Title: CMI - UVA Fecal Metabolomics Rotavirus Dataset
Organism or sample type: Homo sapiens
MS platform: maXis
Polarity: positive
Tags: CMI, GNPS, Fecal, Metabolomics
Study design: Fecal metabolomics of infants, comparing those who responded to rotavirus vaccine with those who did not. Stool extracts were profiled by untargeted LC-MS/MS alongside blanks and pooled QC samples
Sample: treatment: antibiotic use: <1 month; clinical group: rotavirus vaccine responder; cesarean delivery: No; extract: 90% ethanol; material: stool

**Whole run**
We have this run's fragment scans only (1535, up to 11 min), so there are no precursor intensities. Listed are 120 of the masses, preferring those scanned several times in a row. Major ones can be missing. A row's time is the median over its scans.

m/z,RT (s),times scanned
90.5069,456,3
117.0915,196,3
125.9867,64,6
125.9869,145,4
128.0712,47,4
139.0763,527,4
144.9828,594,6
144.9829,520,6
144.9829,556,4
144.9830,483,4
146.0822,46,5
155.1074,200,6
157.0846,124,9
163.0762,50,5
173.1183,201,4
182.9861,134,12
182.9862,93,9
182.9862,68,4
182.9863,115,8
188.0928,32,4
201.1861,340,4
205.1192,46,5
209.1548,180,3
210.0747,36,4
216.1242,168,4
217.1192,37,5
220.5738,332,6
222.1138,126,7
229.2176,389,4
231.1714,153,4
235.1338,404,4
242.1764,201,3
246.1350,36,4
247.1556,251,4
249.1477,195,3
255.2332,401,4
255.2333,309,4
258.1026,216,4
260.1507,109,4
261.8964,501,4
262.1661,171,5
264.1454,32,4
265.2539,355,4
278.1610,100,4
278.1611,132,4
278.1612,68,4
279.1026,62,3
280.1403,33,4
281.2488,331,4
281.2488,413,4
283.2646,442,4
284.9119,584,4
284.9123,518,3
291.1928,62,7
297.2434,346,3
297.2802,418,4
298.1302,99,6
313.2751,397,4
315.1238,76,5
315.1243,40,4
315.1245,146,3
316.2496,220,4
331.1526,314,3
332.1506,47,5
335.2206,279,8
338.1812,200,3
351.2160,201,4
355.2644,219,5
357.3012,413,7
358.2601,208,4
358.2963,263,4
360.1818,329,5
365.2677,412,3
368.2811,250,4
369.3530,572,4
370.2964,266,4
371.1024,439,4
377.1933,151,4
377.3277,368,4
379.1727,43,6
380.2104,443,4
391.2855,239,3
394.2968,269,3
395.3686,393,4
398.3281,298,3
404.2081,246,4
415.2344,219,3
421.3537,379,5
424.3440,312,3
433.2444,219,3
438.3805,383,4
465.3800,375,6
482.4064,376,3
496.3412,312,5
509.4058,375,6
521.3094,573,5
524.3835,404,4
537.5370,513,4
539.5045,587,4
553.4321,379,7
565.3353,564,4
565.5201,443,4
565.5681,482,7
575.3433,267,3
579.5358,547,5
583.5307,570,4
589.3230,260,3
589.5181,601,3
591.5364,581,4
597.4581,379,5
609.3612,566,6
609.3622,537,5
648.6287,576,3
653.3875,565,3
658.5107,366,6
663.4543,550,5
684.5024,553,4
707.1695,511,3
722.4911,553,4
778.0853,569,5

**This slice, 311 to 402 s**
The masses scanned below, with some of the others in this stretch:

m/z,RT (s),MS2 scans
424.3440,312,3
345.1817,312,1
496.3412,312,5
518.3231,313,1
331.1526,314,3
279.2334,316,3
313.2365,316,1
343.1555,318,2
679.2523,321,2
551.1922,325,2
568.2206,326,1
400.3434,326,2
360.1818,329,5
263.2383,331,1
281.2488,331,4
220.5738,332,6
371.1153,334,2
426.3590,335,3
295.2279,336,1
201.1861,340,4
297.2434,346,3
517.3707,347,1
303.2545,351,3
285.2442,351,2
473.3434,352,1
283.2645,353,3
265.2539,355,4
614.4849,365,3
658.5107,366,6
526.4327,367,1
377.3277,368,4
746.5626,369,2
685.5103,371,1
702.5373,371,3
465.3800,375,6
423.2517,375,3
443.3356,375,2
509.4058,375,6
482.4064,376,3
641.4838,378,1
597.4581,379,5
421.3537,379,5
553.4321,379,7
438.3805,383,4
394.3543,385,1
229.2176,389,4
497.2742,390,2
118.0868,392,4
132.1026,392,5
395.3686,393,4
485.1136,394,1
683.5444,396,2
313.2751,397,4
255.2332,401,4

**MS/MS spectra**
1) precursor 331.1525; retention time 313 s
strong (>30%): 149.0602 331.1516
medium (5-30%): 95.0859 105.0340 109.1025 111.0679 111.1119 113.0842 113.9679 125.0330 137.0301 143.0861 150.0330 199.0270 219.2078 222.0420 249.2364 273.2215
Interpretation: Best ion formula, uncertain: C17H24NaO5+. This scan alone may not settle the call. (p = 0.74)

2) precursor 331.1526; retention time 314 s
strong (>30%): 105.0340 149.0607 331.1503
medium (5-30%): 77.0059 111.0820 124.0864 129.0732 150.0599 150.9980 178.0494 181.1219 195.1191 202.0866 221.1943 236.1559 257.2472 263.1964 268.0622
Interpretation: Best ion formula, uncertain: C17H24NaO5+. This scan alone may not settle the call. (p = 0.74)

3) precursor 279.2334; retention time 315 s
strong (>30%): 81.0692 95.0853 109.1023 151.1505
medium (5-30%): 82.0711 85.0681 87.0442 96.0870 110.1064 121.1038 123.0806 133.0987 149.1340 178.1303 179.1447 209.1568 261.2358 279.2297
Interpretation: Assigned product ions: 109.1023 C8H13+, 95.0853 C7H11+. Composition C18H31O2+; not identified further.

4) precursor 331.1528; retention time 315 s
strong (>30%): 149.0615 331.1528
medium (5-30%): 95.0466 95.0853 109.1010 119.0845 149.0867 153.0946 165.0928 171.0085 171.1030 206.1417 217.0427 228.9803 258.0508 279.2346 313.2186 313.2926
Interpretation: Assigned ions: 171.1030 C9H15O3+, 109.1010 C8H13+, 95.0853 C7H11+, 95.0466 C4H8NaO+. Best ion formula, uncertain: C17H24NaO5+. Some main peaks are unassigned, so the spectrum may be mixed.

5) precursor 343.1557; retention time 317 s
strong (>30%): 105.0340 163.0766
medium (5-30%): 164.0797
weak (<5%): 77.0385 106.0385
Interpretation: [M+H]+ of C20H22O5; probably Di(propylene glycol) dibenzoate, CC(COCC(C)OC(=O)c1ccccc1)OC(=O)c1ccccc1 or a near isomer. (p = 0.84). Likely class: Benzene and substituted derivatives.
Chance of each structure for C20H22O5 [M+H]+: Di(propylene glycol) dibenzoate, CC(COCC(C)OC(=O)c1ccccc1)OC(=O)c1ccccc1: 0.31; 2-(2-benzoyloxypropoxy)propyl benzoate, CC(COC(=O)c1ccccc1)OCC(C)OC(=O)c1ccccc1: 0.11; 3-(3-benzoyloxypropoxy)propyl benzoate, O=C(OCCCOCCCOC(=O)c1ccccc1)c1ccccc1: 0.10; 2-(1-benzoyloxypropan-2-yloxy)propyl benzoate, CC(COC(=O)c1ccccc1)OC(C)COC(=O)c1ccccc1: 0.09; not listed: 0.39

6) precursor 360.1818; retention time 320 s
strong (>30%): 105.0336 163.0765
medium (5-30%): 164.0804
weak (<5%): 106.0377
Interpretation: [M+NH4]+ of C20H22O5; probably Di(propylene glycol) dibenzoate, CC(COCC(C)OC(=O)c1ccccc1)OC(=O)c1ccccc1 or a near isomer. (p = 0.83). Likely class: Benzene and substituted derivatives.
Chance of each structure for C20H22O5 [M+NH4]+: Di(propylene glycol) dibenzoate, CC(COCC(C)OC(=O)c1ccccc1)OC(=O)c1ccccc1: 0.31; 2-(2-benzoyloxypropoxy)propyl benzoate, CC(COC(=O)c1ccccc1)OCC(C)OC(=O)c1ccccc1: 0.14; 2-(1-benzoyloxypropan-2-yloxy)propyl benzoate, CC(COC(=O)c1ccccc1)OC(C)COC(=O)c1ccccc1: 0.06; 3-(3-benzoyloxypropoxy)propyl benzoate, O=C(OCCCOCCCOC(=O)c1ccccc1)c1ccccc1: 0.04; not listed: 0.45

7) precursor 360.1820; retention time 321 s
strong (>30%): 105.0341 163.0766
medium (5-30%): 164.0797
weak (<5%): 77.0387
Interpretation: Assigned product ions: 163.0766 C10H11O2+, 105.0341 C7H5O+. [M+NH4]+ of C20H22O5; probably Di(propylene glycol) dibenzoate, CC(COCC(C)OC(=O)c1ccccc1)OC(=O)c1ccccc1 or a near isomer. (p = 0.83). Likely class: Benzene and substituted derivatives.
Chance of each structure for C20H22O5 [M+NH4]+: Di(propylene glycol) dibenzoate, CC(COCC(C)OC(=O)c1ccccc1)OC(=O)c1ccccc1: 0.31; 2-(2-benzoyloxypropoxy)propyl benzoate, CC(COC(=O)c1ccccc1)OCC(C)OC(=O)c1ccccc1: 0.14; 2-(1-benzoyloxypropan-2-yloxy)propyl benzoate, CC(COC(=O)c1ccccc1)OC(C)COC(=O)c1ccccc1: 0.06; 3-(3-benzoyloxypropoxy)propyl benzoate, O=C(OCCCOCCCOC(=O)c1ccccc1)c1ccccc1: 0.04; not listed: 0.45

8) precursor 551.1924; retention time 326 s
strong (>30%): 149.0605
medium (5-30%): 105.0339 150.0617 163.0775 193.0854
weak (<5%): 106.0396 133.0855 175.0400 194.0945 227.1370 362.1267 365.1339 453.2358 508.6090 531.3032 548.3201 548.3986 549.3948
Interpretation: Ion C30H31O10+, likely [M+H]+ of C30H30O10; structure open. This scan alone may not settle the call. (p = 0.72).
Chance of each structure for C30H30O10 [M+H]+: O=C(OCCOCCOC(=O)c1ccccc1C(=O)OCCOCCOC(=O)c1ccccc1)c1ccccc1 (in silico): 0.14; not listed: 0.86

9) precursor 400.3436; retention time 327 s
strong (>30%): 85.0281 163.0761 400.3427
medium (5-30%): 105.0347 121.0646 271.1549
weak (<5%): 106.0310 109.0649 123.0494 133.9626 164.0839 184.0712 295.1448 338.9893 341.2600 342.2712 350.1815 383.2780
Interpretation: Composition C23H46NO4+; not identified further. (p = 0.98) Likely class: Fatty Acyls. This scan alone may not settle the call.

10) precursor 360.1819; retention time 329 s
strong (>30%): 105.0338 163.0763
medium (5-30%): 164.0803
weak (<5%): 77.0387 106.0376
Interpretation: Assigned product ions: 163.0763 C10H11O2+, 105.0338 C7H5O+. [M+NH4]+ of C20H22O5; probably Di(propylene glycol) dibenzoate, CC(COCC(C)OC(=O)c1ccccc1)OC(=O)c1ccccc1 or a near isomer. (p = 0.83). Likely class: Benzene and substituted derivatives.
Chance of each structure for C20H22O5 [M+NH4]+: Di(propylene glycol) dibenzoate, CC(COCC(C)OC(=O)c1ccccc1)OC(=O)c1ccccc1: 0.31; 2-(2-benzoyloxypropoxy)propyl benzoate, CC(COC(=O)c1ccccc1)OCC(C)OC(=O)c1ccccc1: 0.14; 2-(1-benzoyloxypropan-2-yloxy)propyl benzoate, CC(COC(=O)c1ccccc1)OC(C)COC(=O)c1ccccc1: 0.06; 3-(3-benzoyloxypropoxy)propyl benzoate, O=C(OCCCOCCCOC(=O)c1ccccc1)c1ccccc1: 0.04; not listed: 0.45

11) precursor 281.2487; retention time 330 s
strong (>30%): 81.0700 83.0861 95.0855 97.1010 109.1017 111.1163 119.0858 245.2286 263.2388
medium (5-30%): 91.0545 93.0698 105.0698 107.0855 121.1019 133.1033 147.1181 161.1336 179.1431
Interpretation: Assigned product ions: 97.1010 C7H13+, 95.0855 C7H11+, 83.0861 C6H11+. Ion C18H33O2+, likely [M+H]+ of C18H32O2; structure open. (p = 0.82) Likely class: Fatty Acyls.

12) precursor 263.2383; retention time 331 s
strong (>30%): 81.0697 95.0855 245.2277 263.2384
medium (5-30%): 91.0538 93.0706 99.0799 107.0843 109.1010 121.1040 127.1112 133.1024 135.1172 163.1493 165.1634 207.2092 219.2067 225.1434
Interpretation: Appears at about the same time as scan 11, and together they fit one molecule, C18H32O2, as [M+H]+ there and [M+H-H2O]+ here. So this ion is probably C18H31O+.

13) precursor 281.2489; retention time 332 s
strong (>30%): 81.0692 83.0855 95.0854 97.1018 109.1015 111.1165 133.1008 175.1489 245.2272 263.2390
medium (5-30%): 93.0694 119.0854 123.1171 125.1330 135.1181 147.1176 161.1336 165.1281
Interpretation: Fragments: 97.1018 C7H13+, 83.0855 C6H11+. Ion C18H33O2+, likely [M+H]+ of C18H32O2; structure open. (p = 0.83) Likely class: Fatty Acyls.

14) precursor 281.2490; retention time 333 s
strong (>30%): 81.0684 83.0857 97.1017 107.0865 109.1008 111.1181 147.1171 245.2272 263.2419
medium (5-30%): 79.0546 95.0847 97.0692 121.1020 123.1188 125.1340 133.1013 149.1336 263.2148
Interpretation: Composition C18H33O2+; not identified further. (p = 1.00) Likely class: Fatty Acyls.

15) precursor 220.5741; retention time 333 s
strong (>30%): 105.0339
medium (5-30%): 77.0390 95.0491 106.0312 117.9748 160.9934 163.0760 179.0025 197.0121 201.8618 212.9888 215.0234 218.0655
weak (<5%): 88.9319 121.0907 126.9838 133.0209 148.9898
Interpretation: No annotation.

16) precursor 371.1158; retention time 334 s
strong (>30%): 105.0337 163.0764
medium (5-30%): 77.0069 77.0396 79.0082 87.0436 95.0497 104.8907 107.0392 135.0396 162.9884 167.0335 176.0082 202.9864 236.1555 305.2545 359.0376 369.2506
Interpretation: Best ion formula, uncertain: C20H19O7+. This scan alone may not settle the call. (p = 0.64)

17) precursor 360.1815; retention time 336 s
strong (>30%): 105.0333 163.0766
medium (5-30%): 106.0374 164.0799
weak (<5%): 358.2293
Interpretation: Peaks explained: 163.0766 C10H11O2+, 105.0333 C7H5O+. [M+NH4]+ of C20H22O5; probably Di(propylene glycol) dibenzoate, CC(COCC(C)OC(=O)c1ccccc1)OC(=O)c1ccccc1 or a near isomer. (p = 0.82). Likely class: Benzene and substituted derivatives.
Chance of each structure for C20H22O5 [M+NH4]+: Di(propylene glycol) dibenzoate, CC(COCC(C)OC(=O)c1ccccc1)OC(=O)c1ccccc1: 0.31; 2-(2-benzoyloxypropoxy)propyl benzoate, CC(COC(=O)c1ccccc1)OCC(C)OC(=O)c1ccccc1: 0.14; 2-(1-benzoyloxypropan-2-yloxy)propyl benzoate, CC(COC(=O)c1ccccc1)OC(C)COC(=O)c1ccccc1: 0.06; 3-(3-benzoyloxypropoxy)propyl benzoate, O=C(OCCCOCCCOC(=O)c1ccccc1)c1ccccc1: 0.04; not listed: 0.45

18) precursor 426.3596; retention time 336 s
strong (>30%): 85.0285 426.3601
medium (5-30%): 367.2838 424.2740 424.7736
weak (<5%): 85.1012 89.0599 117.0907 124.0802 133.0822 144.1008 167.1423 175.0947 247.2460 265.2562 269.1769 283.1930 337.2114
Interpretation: Composition C25H48NO4+; not identified further. This scan alone may not settle the call. (p = 0.93)

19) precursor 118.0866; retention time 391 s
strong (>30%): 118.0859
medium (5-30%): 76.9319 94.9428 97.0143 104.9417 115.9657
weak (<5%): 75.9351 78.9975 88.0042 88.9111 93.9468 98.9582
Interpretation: Best ion formula, uncertain: C5H12NO2+.

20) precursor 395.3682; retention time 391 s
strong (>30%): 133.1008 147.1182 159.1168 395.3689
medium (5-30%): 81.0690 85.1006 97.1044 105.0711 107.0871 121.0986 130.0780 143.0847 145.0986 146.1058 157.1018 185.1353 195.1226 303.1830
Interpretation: Best ion formula, uncertain: C29H47+. This scan alone may not settle the call.

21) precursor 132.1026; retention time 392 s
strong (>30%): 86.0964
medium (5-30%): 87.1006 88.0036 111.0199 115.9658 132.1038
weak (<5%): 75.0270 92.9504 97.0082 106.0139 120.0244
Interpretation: Ion C6H14NO2+, likely [M+H]+ of C6H13NO2; structure open. (p = 0.93). Likely class: Carboxylic acids and derivatives. This scan alone may not settle the call.
Chance of each structure for C6H13NO2 [M+H]+: Leucine, CC(C)CC(N)C(=O)O: 0.47; Isoleucine, CCC(C)C(N)C(=O)O: 0.06; not listed: 0.47

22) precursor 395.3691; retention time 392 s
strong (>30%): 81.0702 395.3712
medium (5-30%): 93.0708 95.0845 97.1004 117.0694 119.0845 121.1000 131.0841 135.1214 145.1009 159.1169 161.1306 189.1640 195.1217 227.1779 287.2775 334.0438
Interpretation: Fragments with one fitting formula: 159.1169 C12H15+, 93.0708 C7H9+, 81.0702 C6H9+.

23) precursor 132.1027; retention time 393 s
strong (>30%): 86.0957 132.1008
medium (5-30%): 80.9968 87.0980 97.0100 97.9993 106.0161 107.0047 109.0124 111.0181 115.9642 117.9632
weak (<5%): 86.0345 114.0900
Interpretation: Composition C6H14NO2+; not identified further. This scan alone may not settle the call.

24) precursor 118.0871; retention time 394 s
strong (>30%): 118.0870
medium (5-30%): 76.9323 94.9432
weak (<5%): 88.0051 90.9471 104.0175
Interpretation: Composition C5H12NO2+; not identified further. This scan alone may not settle the call.

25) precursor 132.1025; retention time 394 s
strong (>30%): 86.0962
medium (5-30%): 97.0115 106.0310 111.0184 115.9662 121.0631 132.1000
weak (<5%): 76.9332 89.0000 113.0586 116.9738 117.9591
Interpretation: [M+H]+ of C6H13NO2; a weak lead is Leucine, CC(C)CC(N)C(=O)O or something close to it. (p = 0.51) Likely class: Carboxylic acids and derivatives.

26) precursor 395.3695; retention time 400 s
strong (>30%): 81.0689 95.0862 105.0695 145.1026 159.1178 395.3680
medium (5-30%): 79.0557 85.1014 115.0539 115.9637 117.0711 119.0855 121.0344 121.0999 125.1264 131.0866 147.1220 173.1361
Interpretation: Peaks explained: 159.1178 C12H15+, 145.1026 C11H13+, 117.0711 C9H9+, 115.0539 C9H7+, 105.0695 C8H9+, 95.0862 C7H11+. Best ion formula, uncertain: C29H47+.

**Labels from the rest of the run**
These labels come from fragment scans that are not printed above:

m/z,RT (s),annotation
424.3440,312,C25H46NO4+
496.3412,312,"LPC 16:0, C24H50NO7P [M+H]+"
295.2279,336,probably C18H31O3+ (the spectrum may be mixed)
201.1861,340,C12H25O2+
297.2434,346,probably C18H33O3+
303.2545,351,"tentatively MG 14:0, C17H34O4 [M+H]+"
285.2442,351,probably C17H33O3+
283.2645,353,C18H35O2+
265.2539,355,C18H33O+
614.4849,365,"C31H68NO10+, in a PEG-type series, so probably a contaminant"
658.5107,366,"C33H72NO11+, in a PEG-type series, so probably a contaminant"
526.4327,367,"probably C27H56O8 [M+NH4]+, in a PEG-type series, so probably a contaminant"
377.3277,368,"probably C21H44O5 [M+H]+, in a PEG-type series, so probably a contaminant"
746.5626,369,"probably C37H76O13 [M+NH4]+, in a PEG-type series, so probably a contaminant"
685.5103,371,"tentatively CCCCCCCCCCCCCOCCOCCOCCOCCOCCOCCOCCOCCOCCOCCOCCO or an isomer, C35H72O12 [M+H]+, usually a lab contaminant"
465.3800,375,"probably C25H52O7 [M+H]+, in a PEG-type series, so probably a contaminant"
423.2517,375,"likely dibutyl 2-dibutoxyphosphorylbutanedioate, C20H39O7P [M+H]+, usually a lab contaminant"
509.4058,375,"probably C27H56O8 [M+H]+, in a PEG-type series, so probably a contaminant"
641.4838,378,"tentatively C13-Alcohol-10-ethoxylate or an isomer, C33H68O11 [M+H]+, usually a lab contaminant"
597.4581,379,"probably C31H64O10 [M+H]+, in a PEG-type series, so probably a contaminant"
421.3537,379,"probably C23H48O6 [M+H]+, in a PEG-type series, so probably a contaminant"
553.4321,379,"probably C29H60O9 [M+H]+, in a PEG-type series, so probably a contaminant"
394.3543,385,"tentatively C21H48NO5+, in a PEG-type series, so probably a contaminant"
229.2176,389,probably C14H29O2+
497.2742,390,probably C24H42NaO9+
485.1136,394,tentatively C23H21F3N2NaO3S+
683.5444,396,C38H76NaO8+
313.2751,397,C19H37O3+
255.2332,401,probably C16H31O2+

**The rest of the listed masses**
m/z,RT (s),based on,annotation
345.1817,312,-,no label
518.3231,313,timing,probably [M+Na]+ of the molecule that gives 496.3412 (LPC 16:0)
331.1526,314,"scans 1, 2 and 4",tentatively C17H24NaO5+
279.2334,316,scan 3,probably C18H31O2+
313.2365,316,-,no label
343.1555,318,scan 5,"likely Di(propylene glycol) dibenzoate or an isomer, C20H22O5 [M+H]+, usually a lab contaminant"
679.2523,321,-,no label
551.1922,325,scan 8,probably C30H30O10 [M+H]+
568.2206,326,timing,probably [M+NH4]+ of the molecule that gives 551.1922 (C30H30O10)
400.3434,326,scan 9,probably C23H46NO4+
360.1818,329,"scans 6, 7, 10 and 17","likely Di(propylene glycol) dibenzoate or an isomer, C20H22O5 [M+NH4]+, usually a lab contaminant"
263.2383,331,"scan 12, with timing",probably [M+H-H2O]+ of the molecule that gives 281.2488 (C18H32O2)
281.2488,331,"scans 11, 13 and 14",probably C18H32O2 [M+H]+
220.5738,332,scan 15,no label
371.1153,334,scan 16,tentatively C20H19O7+
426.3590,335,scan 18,probably C25H48NO4+
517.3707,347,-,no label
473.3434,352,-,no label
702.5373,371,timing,"probably [M+NH4]+ of the molecule that gives 685.5103 (C35H72O12), usually a lab contaminant"
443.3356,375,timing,"probably [M+Na]+ of the molecule that gives 421.3537 (C23H48O6), in a PEG-type series, so probably a contaminant"
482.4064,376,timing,"probably [M+NH4]+ of the molecule that gives 465.3800 (C25H52O7), in a PEG-type series, so probably a contaminant"
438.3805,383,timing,"probably [M+NH4]+ of the molecule that gives 421.3537 (C23H48O6), in a PEG-type series, so probably a contaminant"
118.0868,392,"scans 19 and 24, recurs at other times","tentatively C5H12NO2+ (perhaps background, or a peak's tail)"
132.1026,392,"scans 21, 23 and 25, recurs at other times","tentatively Leucine or an isomer, C6H13NO2 [M+H]+ (perhaps background, or a peak's tail)"
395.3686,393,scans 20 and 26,tentatively C29H47+

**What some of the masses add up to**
- At 312 s, 2 masses probably come from one molecule, LPC 16:0 (C24H50NO7P): 496.3412 [M+H]+ and 518.3231 [M+Na]+.
- At 325 s, 2 masses probably come from one molecule, C30H30O10: 551.1922 [M+H]+ and 568.2206 [M+NH4]+.
- At 331 s, 2 masses probably come from one molecule, C18H32O2: 281.2488 [M+H]+ and 263.2383 [M+H-H2O]+.
- At 371 s, 2 masses probably come from one molecule, tentatively CCCCCCCCCCCCCOCCOCCOCCOCCOCCOCCOCCOCCOCCOCCOCCO or an isomer (C35H72O12), usually a lab contaminant: 685.5103 [M+H]+ and 702.5373 [M+NH4]+.
- At 375 s, 2 masses probably come from one molecule, C25H52O7, in a PEG-type series, so probably a contaminant: 465.3800 [M+H]+ and 482.4064 [M+NH4]+.
- At 379 s, 3 masses probably come from one molecule, C23H48O6, in a PEG-type series, so probably a contaminant: 421.3537 [M+H]+, 443.3356 [M+Na]+ and 438.3805 [M+NH4]+.